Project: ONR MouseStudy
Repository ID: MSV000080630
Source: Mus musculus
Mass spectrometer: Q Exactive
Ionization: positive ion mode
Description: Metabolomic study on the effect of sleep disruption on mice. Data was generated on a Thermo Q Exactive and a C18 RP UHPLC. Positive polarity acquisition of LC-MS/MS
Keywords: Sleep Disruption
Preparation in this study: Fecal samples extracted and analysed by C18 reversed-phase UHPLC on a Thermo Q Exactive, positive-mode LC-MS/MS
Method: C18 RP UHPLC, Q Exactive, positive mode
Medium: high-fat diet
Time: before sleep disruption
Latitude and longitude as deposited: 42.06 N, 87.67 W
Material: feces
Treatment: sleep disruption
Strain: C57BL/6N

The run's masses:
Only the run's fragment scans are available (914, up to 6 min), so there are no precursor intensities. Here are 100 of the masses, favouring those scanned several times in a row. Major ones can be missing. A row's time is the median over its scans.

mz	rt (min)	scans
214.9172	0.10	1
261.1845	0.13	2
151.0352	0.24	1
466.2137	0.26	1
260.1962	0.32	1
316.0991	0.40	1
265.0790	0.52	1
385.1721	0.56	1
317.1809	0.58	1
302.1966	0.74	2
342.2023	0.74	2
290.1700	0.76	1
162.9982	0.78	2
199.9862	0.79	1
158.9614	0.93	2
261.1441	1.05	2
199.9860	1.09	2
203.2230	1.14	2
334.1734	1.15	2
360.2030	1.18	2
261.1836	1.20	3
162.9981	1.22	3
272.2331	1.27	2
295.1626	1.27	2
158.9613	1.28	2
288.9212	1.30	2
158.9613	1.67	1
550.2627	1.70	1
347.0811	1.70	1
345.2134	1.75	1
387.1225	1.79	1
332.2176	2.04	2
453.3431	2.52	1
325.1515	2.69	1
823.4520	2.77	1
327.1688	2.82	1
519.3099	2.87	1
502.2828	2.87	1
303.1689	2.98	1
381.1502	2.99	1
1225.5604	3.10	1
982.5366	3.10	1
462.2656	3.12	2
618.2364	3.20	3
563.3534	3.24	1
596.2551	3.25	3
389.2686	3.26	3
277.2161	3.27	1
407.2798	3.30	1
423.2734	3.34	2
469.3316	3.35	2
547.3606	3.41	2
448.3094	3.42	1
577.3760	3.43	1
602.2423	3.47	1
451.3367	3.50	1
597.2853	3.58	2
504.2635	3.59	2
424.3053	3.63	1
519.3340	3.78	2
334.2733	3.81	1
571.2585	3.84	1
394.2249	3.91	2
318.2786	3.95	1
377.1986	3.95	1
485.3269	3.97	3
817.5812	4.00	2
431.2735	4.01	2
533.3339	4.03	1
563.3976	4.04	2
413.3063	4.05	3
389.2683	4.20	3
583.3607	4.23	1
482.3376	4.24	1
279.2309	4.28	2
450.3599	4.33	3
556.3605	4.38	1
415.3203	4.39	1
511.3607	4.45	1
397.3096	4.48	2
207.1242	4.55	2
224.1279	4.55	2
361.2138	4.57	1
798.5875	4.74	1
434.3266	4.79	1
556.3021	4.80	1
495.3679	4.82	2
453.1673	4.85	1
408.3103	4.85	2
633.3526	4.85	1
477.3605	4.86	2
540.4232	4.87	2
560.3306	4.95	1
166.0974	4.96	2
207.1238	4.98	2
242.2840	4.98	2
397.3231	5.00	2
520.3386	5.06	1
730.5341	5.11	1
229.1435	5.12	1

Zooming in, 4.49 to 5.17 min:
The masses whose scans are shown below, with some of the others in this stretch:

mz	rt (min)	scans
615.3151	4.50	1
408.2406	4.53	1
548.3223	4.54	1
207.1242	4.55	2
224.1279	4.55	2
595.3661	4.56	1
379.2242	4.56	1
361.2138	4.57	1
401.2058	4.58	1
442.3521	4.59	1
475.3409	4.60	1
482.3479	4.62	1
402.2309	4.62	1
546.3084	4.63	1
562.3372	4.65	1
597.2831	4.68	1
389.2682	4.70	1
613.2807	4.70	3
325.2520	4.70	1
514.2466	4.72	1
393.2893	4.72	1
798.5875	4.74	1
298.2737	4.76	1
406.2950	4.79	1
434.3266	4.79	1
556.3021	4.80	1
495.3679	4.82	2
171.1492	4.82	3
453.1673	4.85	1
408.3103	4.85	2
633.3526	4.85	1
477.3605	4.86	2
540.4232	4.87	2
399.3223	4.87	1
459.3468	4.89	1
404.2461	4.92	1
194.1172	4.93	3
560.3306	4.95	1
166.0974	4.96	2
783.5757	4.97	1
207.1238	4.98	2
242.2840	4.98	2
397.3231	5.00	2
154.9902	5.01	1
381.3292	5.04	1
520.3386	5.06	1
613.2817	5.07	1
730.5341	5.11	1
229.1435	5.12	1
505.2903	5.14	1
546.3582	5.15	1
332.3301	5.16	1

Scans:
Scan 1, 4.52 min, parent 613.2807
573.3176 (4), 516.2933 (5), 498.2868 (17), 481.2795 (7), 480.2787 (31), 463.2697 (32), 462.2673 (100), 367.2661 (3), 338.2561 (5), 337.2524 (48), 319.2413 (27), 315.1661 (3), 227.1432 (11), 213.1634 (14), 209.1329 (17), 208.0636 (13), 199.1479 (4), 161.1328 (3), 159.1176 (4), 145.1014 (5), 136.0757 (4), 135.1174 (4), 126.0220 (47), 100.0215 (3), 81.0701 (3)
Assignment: [M+NH4]+ of C26H45NO10S2; a weak lead is 3-Sulfocholyltaurine, CC(CCC(=O)NCCS(=O)(=O)O)C1CCC2C3C(O)CC4CC(OS(=O)(=O)O)CCC4(C)C3CC(O)C12C or something close to it. Likely class: Steroids and steroid derivatives.
Fragment ions: 227.1432: C16H19O+; 213.1634: C16H21+; 208.0636: C7H14NO4S+; 159.1176: C12H15+; 145.1014: C11H13+; 126.0220: C2H8NO3S+
Structure candidates for C26H45NO10S2 [M+NH4]+, most likely first: 3-Sulfocholyltaurine, CC(CCC(=O)NCCS(=O)(=O)O)C1CCC2C3C(O)CC4CC(OS(=O)(=O)O)CCC4(C)C3CC(O)C12C (0.28); CC(CCC(=O)NCCS(=O)(=O)O)C1CCC2C3C(OS(=O)(=O)O)CC4CC(O)CCC4(C)C3CC(O)C12C (0.14); CC(CCC(=O)NCCS(=O)(=O)O)C1CCC2C3C(O)CC4CC(O)CCC4(C)C3CC(OS(=O)(=O)O)C12C (in silico) (0.03); none of these (0.55)

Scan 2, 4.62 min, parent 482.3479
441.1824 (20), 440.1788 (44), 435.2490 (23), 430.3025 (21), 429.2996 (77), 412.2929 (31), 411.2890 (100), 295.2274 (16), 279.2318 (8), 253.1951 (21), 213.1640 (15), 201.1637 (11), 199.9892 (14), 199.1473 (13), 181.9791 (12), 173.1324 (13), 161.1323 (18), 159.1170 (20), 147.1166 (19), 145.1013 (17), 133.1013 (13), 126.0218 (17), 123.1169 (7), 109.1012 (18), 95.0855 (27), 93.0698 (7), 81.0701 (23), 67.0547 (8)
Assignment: C27H48NO6+; most likely C27H44O6 as [M+NH4]+. No structure assigned. Likely class: Steroids and steroid derivatives.
Fragment ions: 429.2996: C27H41O4+ loss of 2 H2O + NH3; 411.2890: C27H39O3+; 295.2274: C18H31O3+ loss of C9H17NO3; 279.2318: C18H31O2+; 253.1951: C19H25+; 213.1640: C16H21+; 201.1637: C15H21+; 199.1473: C15H19+; 173.1324: C13H17+; 161.1323: C12H17+; 159.1170: C12H15+; 147.1166: C11H15+; 145.1013: C11H13+; 133.1013: C10H13+; 123.1169: C9H15+; 109.1012: C8H13+; 95.0855: C7H11+; 93.0698: C7H9+; 81.0701: C6H9+; 67.0547: C5H7+
Structure candidates for C27H44O6 [M+NH4]+, most likely first: CC(CC=CC(CO)C(=O)O)C1CCC2C3C(O)CC4CC(O)CCC4(C)C3CC(O)C12C (0.22); CC(CCC(O)(O)C(C)C(=O)O)C1CCC2C3C(O)C=C4CC(O)CCC4(C)C3CCC12C (0.04); CC(=CCCC(C)C1CCC2C3C(O)C(O)C4CC(O)CCC4(C)C3CC(O)C12C)C(=O)O (0.04); none of these (0.70)

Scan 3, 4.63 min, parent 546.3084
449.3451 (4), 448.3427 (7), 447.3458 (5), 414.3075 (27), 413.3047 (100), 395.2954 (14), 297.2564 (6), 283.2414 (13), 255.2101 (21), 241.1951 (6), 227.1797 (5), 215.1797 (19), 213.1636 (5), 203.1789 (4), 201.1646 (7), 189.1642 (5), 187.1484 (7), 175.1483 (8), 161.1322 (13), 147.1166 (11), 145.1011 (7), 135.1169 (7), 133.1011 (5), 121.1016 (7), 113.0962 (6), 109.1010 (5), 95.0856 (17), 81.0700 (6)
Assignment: Formula candidates: C27H50NO6P2+, score 0.09. Low-mass fragments fit 161.1322 C12H17+, 147.1166 C11H15+, 145.1011 C11H13+, 135.1169 C10H15+, 133.1011 C10H13+, 121.1016 C9H13+, 109.1010 C8H13+, 95.0856 C7H11+, 81.0700 C6H9+.

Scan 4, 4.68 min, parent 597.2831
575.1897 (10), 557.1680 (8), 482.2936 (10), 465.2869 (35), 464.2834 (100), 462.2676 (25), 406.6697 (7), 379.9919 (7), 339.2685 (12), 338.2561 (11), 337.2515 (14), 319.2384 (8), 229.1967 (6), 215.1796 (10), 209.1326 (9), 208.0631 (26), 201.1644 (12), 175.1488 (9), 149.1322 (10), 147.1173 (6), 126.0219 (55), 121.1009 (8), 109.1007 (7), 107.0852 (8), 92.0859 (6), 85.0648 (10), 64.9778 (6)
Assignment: Low-mass fragments fit 149.1322 C11H17+, 147.1173 C11H15+, 121.1009 C9H13+, 109.1007 C8H13+, 107.0852 C8H11+.

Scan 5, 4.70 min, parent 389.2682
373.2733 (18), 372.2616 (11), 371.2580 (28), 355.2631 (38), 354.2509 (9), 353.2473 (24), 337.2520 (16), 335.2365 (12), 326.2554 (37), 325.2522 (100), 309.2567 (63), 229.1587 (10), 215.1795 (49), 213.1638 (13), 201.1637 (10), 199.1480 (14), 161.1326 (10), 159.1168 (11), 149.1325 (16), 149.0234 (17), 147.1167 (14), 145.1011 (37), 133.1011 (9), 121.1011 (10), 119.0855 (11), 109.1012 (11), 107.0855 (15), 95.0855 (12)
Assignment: [M+H]+ of C24H36O4; a weak lead is 3,12-Diketocholanic acid, CC(CCC(=O)O)C1CCC2C3CCC4CC(=O)CCC4(C)C3CC(=O)C12C or something close to it. Likely class: Steroids and steroid derivatives.
Fragment ions: 371.2580: C24H35O3+ loss of H2O; 353.2473: C24H33O2+ loss of 2 H2O; 335.2365: C24H31O+ loss of 3 H2O; 325.2522: C23H33O+ loss of CH2O2 + H2O; 309.2567: C23H33+ loss of CH4O4; 229.1587: C16H21O+ loss of C8H16O3; 215.1795: C16H23+ loss of C8H14O4; 213.1638: C16H21+ loss of C8H16O4; 201.1637: C15H21+ loss of C9H16O4; 199.1480: C15H19+ loss of C9H18O4; 161.1326: C12H17+; 159.1168: C12H15+; 149.1325: C11H17+; 149.0234: C8H5O3+; 147.1167: C11H15+; 145.1011: C11H13+; 133.1011: C10H13+; 121.1011: C9H13+; 119.0855: C9H11+; 109.1012: C8H13+; 107.0855: C8H11+; 95.0855: C7H11+
Structure candidates for C24H36O4 [M+H]+, most likely first: 3,12-Diketocholanic acid, CC(CCC(=O)O)C1CCC2C3CCC4CC(=O)CCC4(C)C3CC(=O)C12C (0.40); 7,12-Dioxo-5beta-cholan-24-oic acid, CC(CCC(=O)O)C1CCC2C3C(=O)CC4CCCCC4(C)C3CC(=O)C12C (0.04); none of these (0.56)

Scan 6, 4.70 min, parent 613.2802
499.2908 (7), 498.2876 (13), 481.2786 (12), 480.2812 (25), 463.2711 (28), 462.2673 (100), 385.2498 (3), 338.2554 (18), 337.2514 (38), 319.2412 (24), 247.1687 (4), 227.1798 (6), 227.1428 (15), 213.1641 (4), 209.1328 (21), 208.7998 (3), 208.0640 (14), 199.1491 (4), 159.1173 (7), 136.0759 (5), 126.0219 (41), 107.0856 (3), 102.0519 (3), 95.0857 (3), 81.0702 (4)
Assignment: [M+NH4]+ of C26H45NO10S2; a weak lead is 3-Sulfocholyltaurine, CC(CCC(=O)NCCS(=O)(=O)O)C1CCC2C3C(O)CC4CC(OS(=O)(=O)O)CCC4(C)C3CC(O)C12C or something close to it. Likely class: Steroids and steroid derivatives.
Fragment ions: 227.1798: C17H23+; 227.1428: C16H19O+; 213.1641: C16H21+; 208.0640: C7H14NO4S+; 159.1173: C12H15+; 136.0759: C8H10NO+; 126.0219: C2H8NO3S+
Structure candidates for C26H45NO10S2 [M+NH4]+, most likely first: 3-Sulfocholyltaurine, CC(CCC(=O)NCCS(=O)(=O)O)C1CCC2C3C(O)CC4CC(OS(=O)(=O)O)CCC4(C)C3CC(O)C12C (0.28); CC(CCC(=O)NCCS(=O)(=O)O)C1CCC2C3C(OS(=O)(=O)O)CC4CC(O)CCC4(C)C3CC(O)C12C (0.14); CC(CCC(=O)NCCS(=O)(=O)O)C1CCC2C3C(O)CC4CC(O)CCC4(C)C3CC(OS(=O)(=O)O)C12C (in silico) (0.03); none of these (0.55)

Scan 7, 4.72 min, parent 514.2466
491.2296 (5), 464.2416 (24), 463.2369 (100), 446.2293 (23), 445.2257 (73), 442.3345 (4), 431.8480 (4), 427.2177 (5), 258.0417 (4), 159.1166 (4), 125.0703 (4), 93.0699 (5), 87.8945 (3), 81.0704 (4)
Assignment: Formula candidates: C25H40NO8S+, score 0.19. Low-mass fragments fit 93.0699 C7H9+.

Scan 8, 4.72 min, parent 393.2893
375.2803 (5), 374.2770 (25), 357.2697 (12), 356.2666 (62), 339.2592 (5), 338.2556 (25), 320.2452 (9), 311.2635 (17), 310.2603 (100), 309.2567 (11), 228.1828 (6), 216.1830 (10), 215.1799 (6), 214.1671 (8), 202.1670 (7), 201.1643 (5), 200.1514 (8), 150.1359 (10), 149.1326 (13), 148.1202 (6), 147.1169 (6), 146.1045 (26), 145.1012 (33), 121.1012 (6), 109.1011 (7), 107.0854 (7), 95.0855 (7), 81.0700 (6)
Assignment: Low-mass fragments fit 149.1326 C11H17+, 147.1169 C11H15+, 145.1012 C11H13+, 121.1012 C9H13+, 109.1011 C8H13+, 107.0854 C8H11+, 95.0855 C7H11+, 81.0700 C6H9+.

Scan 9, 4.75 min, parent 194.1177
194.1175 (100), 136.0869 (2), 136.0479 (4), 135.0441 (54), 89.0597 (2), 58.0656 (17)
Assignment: Tentatively (4-carboxyphenyl)methyl-trimethylazanium, C[N+](C)(C)Cc1ccc(C(=O)O)cc1 (C11H16NO2, [M]+).
Fragment ions: 194.1175: C11H16NO2+ (precursor); 135.0441: C8H7O2+ loss of C3H9N; 58.0656: C3H8N+ loss of C8H8O2
Structure candidates for C11H16NO2 [M]+, most likely first: (4-carboxyphenyl)methyl-trimethylazanium, C[N+](C)(C)Cc1ccc(C(=O)O)cc1 (0.57); (3-carboxyphenyl)methyl-trimethylazanium, C[N+](C)(C)Cc1cccc(C(=O)O)c1 (0.06); none of these (0.37)

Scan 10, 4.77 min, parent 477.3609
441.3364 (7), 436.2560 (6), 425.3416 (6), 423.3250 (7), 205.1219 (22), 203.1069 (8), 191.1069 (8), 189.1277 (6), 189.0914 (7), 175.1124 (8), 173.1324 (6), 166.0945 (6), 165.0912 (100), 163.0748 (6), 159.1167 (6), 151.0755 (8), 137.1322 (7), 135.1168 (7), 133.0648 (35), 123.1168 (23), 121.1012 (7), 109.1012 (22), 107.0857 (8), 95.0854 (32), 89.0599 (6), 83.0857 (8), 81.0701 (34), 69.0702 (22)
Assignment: C29H49O5+; most likely C29H48O5 as [M+H]+. No structure assigned. Likely class: Prenol lipids.
Fragment ions: 441.3364: C29H45O3+ loss of 2 H2O; 423.3250: C29H43O2+ loss of 3 H2O; 205.1219: C13H17O2+; 203.1069: C13H15O2+; 191.1069: C12H15O2+; 189.1277: C13H17O+; 189.0914: C12H13O2+; 175.1124: C12H15O+; 173.1324: C13H17+; 165.0912: C10H13O2+; 163.0748: C10H11O2+; 159.1167: C12H15+; 151.0755: C9H11O2+; 137.1322: C10H17+; 135.1168: C10H15+; 133.0648: C9H9O+; 123.1168: C9H15+; 121.1012: C9H13+; 109.1012: C8H13+; 107.0857: C8H11+; 95.0854: C7H11+; 83.0857: C6H11+; 81.0701: C6H9+; 69.0702: C5H9+
Structure candidates for C29H48O5 [M+H]+, most likely first: CC1=C(C)C(=O)C(CCC(C)(O)CCCC(C)CCCC(C)CCCC(C)C(=O)O)=C(C)C1=O (0.20); none of these (0.80)

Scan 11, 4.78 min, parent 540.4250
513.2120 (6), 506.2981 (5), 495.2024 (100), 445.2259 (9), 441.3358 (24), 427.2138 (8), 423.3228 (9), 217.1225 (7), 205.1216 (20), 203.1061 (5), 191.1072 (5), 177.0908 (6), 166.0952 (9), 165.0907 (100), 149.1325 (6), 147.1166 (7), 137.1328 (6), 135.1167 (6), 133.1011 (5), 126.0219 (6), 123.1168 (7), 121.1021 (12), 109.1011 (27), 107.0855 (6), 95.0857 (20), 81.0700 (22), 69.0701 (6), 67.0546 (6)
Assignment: Low-mass fragments fit 149.1325 C11H17+, 147.1166 C11H15+, 137.1328 C10H17+, 135.1167 C10H15+, 123.1168 C9H15+, 121.1021 C9H13+, 109.1011 C8H13+, 107.0855 C8H11+, 95.0857 C7H11+, 81.0700 C6H9+, 69.0701 C5H9+, 67.0546 C5H7+.

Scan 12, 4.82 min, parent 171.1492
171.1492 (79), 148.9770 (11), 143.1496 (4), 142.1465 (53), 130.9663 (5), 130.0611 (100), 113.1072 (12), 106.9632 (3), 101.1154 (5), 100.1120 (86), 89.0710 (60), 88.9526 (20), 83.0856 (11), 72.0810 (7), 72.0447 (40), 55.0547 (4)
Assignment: C9H19N2O+; most likely C9H18N2O as [M+H]+. No structure assigned.
Fragment ions: 171.1492: C9H19N2O+ (precursor); 113.1072: C6H13N2+ loss of C3H6O; 100.1120: C6H14N+ loss of C3H5NO; 89.0710: C3H9N2O+ loss of C6H10; 83.0856: C6H11+ loss of C3H8N2O; 72.0810: C4H10N+ loss of C5H9NO; 72.0447: C3H6NO+ loss of C6H13N; 55.0547: C4H7+ loss of C5H12N2O

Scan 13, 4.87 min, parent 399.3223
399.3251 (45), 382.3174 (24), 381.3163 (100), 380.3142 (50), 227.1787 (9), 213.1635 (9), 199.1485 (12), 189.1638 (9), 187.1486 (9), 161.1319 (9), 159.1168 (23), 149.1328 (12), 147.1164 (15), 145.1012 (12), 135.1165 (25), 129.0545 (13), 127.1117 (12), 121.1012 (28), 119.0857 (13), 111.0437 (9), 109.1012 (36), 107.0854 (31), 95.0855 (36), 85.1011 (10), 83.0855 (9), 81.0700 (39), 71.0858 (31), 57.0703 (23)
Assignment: Low-mass fragments fit 161.1319 C12H17+, 159.1168 C12H15+, 149.1328 C11H17+, 147.1164 C11H15+, 145.1012 C11H13+, 135.1165 C10H15+, 121.1012 C9H13+, 119.0857 C9H11+, 109.1012 C8H13+, 107.0854 C8H11+, 95.0855 C7H11+, 85.1011 C6H13+, 83.0855 C6H11+, 81.0700 C6H9+, 71.0858 C5H11+, 57.0703 C4H9+.

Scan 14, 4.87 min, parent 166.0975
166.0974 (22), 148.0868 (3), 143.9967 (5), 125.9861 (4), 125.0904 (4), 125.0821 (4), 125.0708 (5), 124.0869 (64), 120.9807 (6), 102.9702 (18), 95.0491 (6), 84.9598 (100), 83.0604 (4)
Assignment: Ion formula C8H12N3O+; adduct and structure open. This scan alone may not settle the call. Some main peaks are unassigned, so the spectrum may be mixed.

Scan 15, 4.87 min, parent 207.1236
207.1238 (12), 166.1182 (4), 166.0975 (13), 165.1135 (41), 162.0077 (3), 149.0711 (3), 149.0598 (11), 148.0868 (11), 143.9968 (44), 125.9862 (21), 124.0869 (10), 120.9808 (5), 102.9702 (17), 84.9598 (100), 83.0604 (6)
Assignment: Ion formula C10H15N4O+; adduct and structure open. This scan alone may not settle the call. Some main peaks are unassigned, so the spectrum may be mixed.

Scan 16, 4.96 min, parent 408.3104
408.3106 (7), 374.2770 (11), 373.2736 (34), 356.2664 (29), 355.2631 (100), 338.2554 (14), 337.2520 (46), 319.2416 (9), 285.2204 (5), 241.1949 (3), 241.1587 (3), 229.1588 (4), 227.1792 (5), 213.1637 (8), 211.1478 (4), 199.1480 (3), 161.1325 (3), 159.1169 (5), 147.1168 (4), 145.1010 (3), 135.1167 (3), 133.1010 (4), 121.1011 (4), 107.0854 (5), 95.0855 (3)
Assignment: [M+NH4]+ of C24H38O4; a weak lead is 7alpha-hydroxy-3-oxo-5beta-cholan-24-oate, CC(CCC(=O)O)C1CCC2C3C(O)CC4CC(=O)CCC4(C)C3CCC12C or something close to it. Likely class: Steroids and steroid derivatives.
Fragment ions: 408.3106: C24H42NO4+ (precursor); 373.2736: C24H37O3+ loss of H2O + NH3; 355.2631: C24H35O2+ loss of 2 H2O + NH3; 337.2520: C24H33O+; 319.2416: C24H31+; 213.1637: C16H21+; 159.1169: C12H15+; 147.1168: C11H15+; 121.1011: C9H13+; 107.0854: C8H11+

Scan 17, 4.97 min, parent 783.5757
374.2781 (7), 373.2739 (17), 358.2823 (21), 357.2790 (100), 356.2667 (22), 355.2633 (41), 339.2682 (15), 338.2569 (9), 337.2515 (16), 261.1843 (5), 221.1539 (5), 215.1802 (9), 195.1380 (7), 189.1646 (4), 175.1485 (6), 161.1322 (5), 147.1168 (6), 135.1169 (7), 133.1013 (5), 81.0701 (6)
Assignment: [M+H]+ of C48H78O8; a weak lead is CC(CCC(=O)O)C1CCC2C3C(O)CC4CC(OC(=O)CCC(C)C5CCC6C7C(O)CC8CC(O)CCC8(C)C7CC(O)C56C)CCC4(C)C3CCC12C or something close to it.
Fragment ions: 373.2739: C24H37O3+; 357.2790: C24H37O2+; 355.2633: C24H35O2+; 339.2682: C24H35O+; 337.2515: C24H33O+; 261.1843: C17H25O2+; 221.1539: C14H21O2+; 215.1802: C16H23+; 195.1380: C12H19O2+; 175.1485: C13H19+; 161.1322: C12H17+; 147.1168: C11H15+; 135.1169: C10H15+; 133.1013: C10H13+; 81.0701: C6H9+
Structure candidates for C48H78O8 [M+H]+, most likely first: CC(CCC(=O)O)C1CCC2C3C(O)CC4CC(OC(=O)CCC(C)C5CCC6C7C(O)CC8CC(O)CCC8(C)C7CC(O)C56C)CCC4(C)C3CCC12C (0.38); CC(CCC(=O)OC1CCC2(C)C(C1)CC(O)C1C2CC(O)C2(C)C(C(C)CCC(=O)O)CCC12)C1CCC2C3CCC4CC(O)CCC4(C)C3CC(O)C12C (0.10); CC(CCC(=O)OC1CCC2(C)C(C1)CC(O)C1C2CC(O)C2(C)C(C(C)CCC(=O)O)CCC12)C1CCC2C3C(O)CC4CC(O)CCC4(C)C3CCC12C (0.07); none of these (0.45)

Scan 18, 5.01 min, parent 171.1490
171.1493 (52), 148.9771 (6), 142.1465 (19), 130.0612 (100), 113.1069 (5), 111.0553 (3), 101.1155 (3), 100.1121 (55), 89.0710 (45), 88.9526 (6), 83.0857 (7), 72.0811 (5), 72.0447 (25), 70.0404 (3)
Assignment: C9H19N2O+; most likely C9H18N2O as [M+H]+. No structure assigned.
Fragment ions: 171.1493: C9H19N2O+ (precursor); 113.1069: C6H13N2+ loss of C3H6O; 100.1121: C6H14N+ loss of C3H5NO; 89.0710: C3H9N2O+ loss of C6H10; 83.0857: C6H11+ loss of C3H8N2O; 72.0811: C4H10N+ loss of C5H9NO; 72.0447: C3H6NO+ loss of C6H13N
Structure candidates for C9H18N2O [M+H]+, most likely first: 2-amino-N-cyclohexylpropanamide, CC(N)C(=O)NC1CCCCC1 (0.22); 1-Cyclohexyl-3-ethylurea, CCNC(=O)NC1CCCCC1 (0.12); none of these (0.66)

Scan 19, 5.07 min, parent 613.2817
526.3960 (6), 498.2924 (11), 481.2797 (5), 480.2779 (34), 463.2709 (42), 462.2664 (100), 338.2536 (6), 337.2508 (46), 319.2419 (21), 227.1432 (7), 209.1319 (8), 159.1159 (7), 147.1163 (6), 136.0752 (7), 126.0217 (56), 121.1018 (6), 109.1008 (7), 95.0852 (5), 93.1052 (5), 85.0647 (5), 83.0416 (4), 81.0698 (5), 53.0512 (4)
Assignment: [M+NH4]+ of C26H45NO10S2; a weak lead is 3-Sulfocholyltaurine, CC(CCC(=O)NCCS(=O)(=O)O)C1CCC2C3C(O)CC4CC(OS(=O)(=O)O)CCC4(C)C3CC(O)C12C or something close to it. Likely class: Steroids and steroid derivatives.
Fragment ions: 498.2924: C23H48NO6S2+ loss of C3HNO4; 462.2664: C22H40NO9+ loss of C4H9NOS2; 227.1432: C16H19O+; 159.1159: C12H15+; 147.1163: C11H15+; 136.0752: C8H10NO+; 126.0217: C2H8NO3S+; 121.1018: C9H13+; 109.1008: C8H13+; 95.0852: C7H11+; 85.0647: C5H9O+; 81.0698: C6H9+
Structure candidates for C26H45NO10S2 [M+NH4]+, most likely first: 3-Sulfocholyltaurine, CC(CCC(=O)NCCS(=O)(=O)O)C1CCC2C3C(O)CC4CC(OS(=O)(=O)O)CCC4(C)C3CC(O)C12C (0.28); CC(CCC(=O)NCCS(=O)(=O)O)C1CCC2C3C(OS(=O)(=O)O)CC4CC(O)CCC4(C)C3CC(O)C12C (0.14); CC(CCC(=O)NCCS(=O)(=O)O)C1CCC2C3C(O)CC4CC(O)CCC4(C)C3CC(OS(=O)(=O)O)C12C (in silico) (0.03); none of these (0.55)

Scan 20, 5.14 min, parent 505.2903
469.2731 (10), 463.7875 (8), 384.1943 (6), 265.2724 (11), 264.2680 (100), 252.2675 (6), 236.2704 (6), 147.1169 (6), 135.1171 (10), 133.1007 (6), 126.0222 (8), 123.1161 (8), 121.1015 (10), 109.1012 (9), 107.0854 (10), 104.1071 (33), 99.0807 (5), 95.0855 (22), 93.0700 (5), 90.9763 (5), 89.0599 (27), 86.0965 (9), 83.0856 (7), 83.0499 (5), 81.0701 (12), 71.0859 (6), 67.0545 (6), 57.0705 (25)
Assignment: Formula candidates: C27H41N2O7+, score 0.12. Low-mass fragments fit 147.1169 C11H15+, 135.1171 C10H15+, 133.1007 C10H13+, 121.1015 C9H13+, 109.1012 C8H13+, 107.0854 C8H11+, 104.1071 C5H14NO+, 95.0855 C7H11+, 93.0700 C7H9+, 89.0599 C4H9O2+, 86.0965 C5H12N+, 83.0856 C6H11+, 83.0499 C5H7O+, 81.0701 C6H9+, 71.0859 C5H11+, 67.0545 C5H7+, 57.0705 C4H9+. Commonly read as 104.1071 (choline), 89.0599 (polyethylene glycol unit), though other structures fit.

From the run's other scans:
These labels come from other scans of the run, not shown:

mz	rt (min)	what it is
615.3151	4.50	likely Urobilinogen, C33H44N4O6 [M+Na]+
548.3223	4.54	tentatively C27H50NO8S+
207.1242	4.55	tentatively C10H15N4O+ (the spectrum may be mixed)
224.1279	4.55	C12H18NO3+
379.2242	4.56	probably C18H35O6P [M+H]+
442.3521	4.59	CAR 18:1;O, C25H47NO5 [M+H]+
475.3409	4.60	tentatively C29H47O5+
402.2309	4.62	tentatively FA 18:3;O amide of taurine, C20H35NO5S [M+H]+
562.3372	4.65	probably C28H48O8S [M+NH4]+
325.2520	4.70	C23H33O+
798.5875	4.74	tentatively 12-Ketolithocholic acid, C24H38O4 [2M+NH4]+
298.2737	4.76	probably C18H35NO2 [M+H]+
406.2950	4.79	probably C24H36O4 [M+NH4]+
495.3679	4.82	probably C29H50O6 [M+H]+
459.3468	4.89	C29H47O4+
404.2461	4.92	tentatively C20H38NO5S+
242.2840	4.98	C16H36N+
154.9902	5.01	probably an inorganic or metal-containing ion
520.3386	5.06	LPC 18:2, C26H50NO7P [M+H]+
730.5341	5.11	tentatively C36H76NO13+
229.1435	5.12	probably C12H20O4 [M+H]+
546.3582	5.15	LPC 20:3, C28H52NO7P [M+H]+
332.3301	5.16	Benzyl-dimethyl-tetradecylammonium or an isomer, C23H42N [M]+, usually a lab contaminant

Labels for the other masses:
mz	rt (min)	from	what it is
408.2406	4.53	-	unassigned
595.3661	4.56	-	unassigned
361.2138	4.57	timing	probably [M+H-H2O]+ of the molecule that gives 379.2242 (C18H35O6P)
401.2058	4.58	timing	probably [M+Na]+ of the molecule that gives 379.2242 (C18H35O6P)
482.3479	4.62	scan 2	probably C27H44O6 [M+NH4]+
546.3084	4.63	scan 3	unassigned
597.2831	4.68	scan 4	unassigned
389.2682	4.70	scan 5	tentatively 3,12-Diketocholanic acid or an isomer, C24H36O4 [M+H]+
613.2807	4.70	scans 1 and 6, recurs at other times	tentatively 3-Sulfocholyltaurine or an isomer, C26H45NO10S2 [M+NH4]+ (perhaps background, or a peak's tail)
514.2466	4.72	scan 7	unassigned
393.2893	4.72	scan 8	unassigned
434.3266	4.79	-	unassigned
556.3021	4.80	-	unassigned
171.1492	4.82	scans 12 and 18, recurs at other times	probably C9H18N2O [M+H]+ (perhaps background, or a peak's tail)
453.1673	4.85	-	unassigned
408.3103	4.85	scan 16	tentatively 7alpha-hydroxy-3-oxo-5beta-cholan-24-oate or an isomer, C24H38O4 [M+NH4]+
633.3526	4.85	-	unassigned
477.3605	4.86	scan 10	probably C29H48O5 [M+H]+
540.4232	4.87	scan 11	unassigned
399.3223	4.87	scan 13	unassigned
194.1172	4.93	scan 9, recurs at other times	tentatively (4-carboxyphenyl)methyl-trimethylazanium, C11H16NO2 [M]+, usually a lab contaminant (perhaps background, or a peak's tail)
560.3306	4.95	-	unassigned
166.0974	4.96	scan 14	probably C8H12N3O+ (the spectrum may be mixed)
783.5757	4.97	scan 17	tentatively CC(CCC(=O)O)C1CCC2C3C(O)CC4CC(OC(=O)CCC(C)C5CCC6C7C(O)CC8CC(O)CCC8(C)C7CC(O)C56C)CCC4(C)C3CCC12C or an isomer, C48H78O8 [M+H]+
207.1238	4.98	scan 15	probably C10H15N4O+ (the spectrum may be mixed)
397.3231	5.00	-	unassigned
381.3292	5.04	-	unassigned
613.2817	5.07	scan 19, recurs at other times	tentatively 3-Sulfocholyltaurine or an isomer, C26H45NO10S2 [M+NH4]+ (perhaps background, or a peak's tail)
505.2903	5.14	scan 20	unassigned

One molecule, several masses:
- At 4.56 min, 3 masses probably come from one molecule, C18H35O6P: 379.2242 [M+H]+, 401.2058 [M+Na]+ and 361.2138 [M+H-H2O]+.